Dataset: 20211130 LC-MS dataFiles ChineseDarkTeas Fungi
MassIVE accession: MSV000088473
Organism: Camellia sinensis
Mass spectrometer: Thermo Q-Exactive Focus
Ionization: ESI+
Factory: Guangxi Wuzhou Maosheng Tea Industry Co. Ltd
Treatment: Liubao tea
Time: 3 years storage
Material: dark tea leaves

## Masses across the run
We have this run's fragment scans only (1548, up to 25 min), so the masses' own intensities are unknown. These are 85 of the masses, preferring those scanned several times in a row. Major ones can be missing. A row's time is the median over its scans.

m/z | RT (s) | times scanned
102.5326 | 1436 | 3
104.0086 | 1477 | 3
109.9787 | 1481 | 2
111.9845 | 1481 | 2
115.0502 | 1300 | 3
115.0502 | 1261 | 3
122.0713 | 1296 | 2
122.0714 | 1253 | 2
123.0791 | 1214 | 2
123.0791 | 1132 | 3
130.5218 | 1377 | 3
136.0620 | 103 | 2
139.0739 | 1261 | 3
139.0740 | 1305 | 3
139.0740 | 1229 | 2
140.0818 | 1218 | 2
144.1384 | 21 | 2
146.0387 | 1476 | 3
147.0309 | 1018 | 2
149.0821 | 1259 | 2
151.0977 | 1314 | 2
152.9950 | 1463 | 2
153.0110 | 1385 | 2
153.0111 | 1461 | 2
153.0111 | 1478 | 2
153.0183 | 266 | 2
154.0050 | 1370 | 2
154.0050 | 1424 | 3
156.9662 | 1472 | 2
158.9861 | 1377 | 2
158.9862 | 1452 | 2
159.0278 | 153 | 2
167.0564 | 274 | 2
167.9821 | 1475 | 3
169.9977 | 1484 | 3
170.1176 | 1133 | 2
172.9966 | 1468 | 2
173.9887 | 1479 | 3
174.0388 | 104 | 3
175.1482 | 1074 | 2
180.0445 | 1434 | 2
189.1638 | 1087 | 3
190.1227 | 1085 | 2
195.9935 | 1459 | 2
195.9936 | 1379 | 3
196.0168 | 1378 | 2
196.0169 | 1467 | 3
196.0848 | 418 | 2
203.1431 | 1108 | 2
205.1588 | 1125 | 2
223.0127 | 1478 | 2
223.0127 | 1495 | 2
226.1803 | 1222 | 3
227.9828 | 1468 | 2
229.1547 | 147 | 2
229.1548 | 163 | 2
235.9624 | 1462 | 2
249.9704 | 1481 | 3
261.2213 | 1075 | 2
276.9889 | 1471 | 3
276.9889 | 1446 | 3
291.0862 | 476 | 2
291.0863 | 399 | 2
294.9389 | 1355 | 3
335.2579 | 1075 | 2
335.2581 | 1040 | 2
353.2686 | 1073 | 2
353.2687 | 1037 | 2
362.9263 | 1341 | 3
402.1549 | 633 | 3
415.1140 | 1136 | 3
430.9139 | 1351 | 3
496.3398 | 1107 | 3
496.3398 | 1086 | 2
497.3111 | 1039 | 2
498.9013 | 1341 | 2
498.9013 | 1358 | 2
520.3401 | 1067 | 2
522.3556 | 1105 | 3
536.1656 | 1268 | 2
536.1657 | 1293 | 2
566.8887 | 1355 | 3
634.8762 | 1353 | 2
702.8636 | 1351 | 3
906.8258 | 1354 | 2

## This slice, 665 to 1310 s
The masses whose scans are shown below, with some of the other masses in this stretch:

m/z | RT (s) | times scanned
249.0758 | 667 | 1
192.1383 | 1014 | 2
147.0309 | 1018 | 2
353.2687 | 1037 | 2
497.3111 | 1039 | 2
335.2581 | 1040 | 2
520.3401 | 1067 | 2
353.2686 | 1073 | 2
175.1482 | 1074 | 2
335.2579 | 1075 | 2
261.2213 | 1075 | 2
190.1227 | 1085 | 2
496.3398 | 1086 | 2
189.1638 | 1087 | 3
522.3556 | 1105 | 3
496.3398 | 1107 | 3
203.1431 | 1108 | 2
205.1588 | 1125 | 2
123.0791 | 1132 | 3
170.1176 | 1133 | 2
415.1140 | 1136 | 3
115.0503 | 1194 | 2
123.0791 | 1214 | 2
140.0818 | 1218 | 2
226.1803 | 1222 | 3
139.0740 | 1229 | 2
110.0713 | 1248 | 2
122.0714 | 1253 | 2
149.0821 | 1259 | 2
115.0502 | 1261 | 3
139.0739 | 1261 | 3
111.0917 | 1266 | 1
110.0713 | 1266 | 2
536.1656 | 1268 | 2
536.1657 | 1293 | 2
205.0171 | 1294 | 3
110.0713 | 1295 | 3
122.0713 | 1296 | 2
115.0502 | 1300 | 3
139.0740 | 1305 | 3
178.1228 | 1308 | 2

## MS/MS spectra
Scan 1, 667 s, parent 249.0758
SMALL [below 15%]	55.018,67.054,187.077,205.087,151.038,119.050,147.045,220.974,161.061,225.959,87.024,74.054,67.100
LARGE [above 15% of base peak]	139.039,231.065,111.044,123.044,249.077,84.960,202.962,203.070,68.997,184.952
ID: Ion C13H13O5+, likely [M+H]+ of C13H12O5; structure open. Confidence 0.99.
Possible structures for C13H12O5 [M+H]+ (probability): xanthocerin, CC1=CC(=O)OC2Cc3c(O)cc(O)cc3OC12: 0.35 | other: 0.65

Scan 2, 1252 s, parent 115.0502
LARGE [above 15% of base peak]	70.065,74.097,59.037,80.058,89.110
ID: Ion formula probably C4H7N2O2+. This scan alone may not settle the call.

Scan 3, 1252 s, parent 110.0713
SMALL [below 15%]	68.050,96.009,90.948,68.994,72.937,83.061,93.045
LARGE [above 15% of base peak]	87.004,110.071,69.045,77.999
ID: Fragments: 83.061 C4H7N2+, 69.045 C3H5N2+, 68.050 C4H6N+. Ion C5H8N3+, likely [M+H]+ of C5H7N3; structure open.

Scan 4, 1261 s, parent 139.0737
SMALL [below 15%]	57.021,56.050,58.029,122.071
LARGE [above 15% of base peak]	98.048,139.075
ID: Fragments with one fitting formula: 122.071 C6H8N3+.

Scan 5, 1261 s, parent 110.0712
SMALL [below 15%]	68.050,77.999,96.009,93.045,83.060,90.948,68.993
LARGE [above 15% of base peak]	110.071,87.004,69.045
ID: Ion formula probably C5H8N3+.

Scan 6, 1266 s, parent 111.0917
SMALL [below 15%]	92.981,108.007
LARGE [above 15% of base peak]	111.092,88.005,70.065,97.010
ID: Ion formula C6H11N2+; adduct and structure open.

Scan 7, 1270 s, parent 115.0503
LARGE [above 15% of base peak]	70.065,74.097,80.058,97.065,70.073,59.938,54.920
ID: Ion C4H7N2O2+, likely [M+H]+ of C4H6N2O2; structure open.

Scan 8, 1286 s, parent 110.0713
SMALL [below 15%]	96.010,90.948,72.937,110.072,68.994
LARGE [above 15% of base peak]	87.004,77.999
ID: Ion formula C5H8N3+; adduct and structure open. This scan alone may not settle the call. Much of the strong signal is not assigned to this ion.

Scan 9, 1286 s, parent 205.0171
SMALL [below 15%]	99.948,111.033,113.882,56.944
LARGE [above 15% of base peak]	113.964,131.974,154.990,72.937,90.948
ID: Likely inorganic or metal-containing ion. Confidence 0.80.

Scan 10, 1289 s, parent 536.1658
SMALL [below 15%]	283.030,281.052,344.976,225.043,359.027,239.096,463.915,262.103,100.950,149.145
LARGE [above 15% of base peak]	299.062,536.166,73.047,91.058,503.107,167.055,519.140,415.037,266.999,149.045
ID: Precursor loses NH3 to 519.140. Fragments with one fitting formula: 149.045 C5H9O5+.

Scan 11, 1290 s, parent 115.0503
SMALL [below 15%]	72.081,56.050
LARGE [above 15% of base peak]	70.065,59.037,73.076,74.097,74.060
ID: Ion formula probably C4H7N2O2+.

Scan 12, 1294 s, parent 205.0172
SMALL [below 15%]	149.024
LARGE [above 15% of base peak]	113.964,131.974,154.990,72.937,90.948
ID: Likely inorganic or metal-containing ion. Confidence 0.80.

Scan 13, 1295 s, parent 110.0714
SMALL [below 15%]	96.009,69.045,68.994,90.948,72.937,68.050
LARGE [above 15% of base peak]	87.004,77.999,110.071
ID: Ion C5H8N3+, likely [M+H]+ of C5H7N3; structure open. Much of the strong signal is not assigned to this ion.

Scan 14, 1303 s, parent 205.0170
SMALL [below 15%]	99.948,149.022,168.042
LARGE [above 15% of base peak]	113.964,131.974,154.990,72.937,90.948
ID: Likely inorganic or metal-containing ion. Confidence 0.80.

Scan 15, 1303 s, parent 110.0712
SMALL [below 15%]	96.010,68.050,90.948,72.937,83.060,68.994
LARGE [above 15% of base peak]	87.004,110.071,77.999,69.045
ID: Ion C5H8N3+, likely [M+H]+ of C5H7N3; structure open. Much of the strong signal is not assigned to this ion.

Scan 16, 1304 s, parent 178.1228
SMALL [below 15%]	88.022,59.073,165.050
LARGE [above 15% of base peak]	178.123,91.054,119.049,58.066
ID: Precursor loses C3H9N to 119.049. [M]+ of C11H16NO; best candidate, uncertain: trimethyl(phenacyl)azanium, C[N+](C)(C)CC(=O)c1ccccc1. Confidence 0.51.
Possible structures for C11H16NO [M]+ (probability): trimethyl(phenacyl)azanium, C[N+](C)(C)CC(=O)c1ccccc1: 0.51 | other: 0.49

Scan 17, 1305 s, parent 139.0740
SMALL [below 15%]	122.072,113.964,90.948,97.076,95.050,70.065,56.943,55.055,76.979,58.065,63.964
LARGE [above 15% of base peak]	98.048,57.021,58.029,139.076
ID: Fragments with one fitting formula: 122.072 C6H8N3+, 97.076 C5H9N2+, 95.050 C6H7O+.

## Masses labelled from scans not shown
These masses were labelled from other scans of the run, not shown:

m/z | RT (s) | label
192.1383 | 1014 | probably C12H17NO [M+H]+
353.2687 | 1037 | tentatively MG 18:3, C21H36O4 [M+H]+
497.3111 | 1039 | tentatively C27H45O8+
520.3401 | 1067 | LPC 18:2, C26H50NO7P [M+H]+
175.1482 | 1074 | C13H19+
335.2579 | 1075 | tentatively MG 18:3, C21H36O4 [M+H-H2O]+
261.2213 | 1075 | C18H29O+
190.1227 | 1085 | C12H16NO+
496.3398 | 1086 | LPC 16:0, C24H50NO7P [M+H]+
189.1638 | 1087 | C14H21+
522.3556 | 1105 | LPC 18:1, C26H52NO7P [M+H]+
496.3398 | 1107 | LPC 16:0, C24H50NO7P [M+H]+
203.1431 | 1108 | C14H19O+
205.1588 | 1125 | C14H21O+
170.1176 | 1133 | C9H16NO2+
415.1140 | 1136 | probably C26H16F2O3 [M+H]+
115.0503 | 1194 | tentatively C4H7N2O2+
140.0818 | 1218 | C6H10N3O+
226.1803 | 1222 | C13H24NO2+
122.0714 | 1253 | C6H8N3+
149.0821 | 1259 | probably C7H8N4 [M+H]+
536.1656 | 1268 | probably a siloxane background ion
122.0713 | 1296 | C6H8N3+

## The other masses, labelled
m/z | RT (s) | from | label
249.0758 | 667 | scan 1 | probably C13H12O5 [M+H]+
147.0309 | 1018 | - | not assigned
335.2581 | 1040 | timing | probably [M+H-H2O]+ of the molecule that gives 353.2687 (tentatively MG 18:3)
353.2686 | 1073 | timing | probably [M+H]+ of the molecule that gives 335.2579 (tentatively MG 18:3)
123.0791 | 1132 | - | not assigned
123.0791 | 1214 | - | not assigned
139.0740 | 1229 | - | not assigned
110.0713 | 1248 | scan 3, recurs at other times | probably C5H7N3 [M+H]+ (perhaps background, or a peak's tail)
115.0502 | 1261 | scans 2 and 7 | probably C4H6N2O2 [M+H]+
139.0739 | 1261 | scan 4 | not assigned
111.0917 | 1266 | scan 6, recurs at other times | probably C6H11N2+ (perhaps background, or a peak's tail)
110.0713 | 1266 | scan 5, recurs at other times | tentatively C5H8N3+ (perhaps background, or a peak's tail)
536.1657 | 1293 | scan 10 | not assigned
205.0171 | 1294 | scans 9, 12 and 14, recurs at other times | probably an inorganic or metal-containing ion (perhaps background, or a peak's tail)
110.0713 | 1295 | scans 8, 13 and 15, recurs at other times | probably C5H7N3 [M+H]+ (the spectrum may be mixed) (perhaps background, or a peak's tail)
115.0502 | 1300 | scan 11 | tentatively C4H7N2O2+
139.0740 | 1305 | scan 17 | not assigned
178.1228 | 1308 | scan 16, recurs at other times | tentatively trimethyl(phenacyl)azanium, C11H16NO [M]+ (perhaps background, or a peak's tail)

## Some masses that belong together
- At 1037 s, 2 masses probably come from one molecule, tentatively MG 18:3 (C21H36O4): 353.2687 [M+H]+ and 335.2581 [M+H-H2O]+.
- At 1075 s, 2 masses probably come from one molecule, tentatively MG 18:3 (C21H36O4): 335.2579 [M+H-H2O]+ and 353.2686 [M+H]+.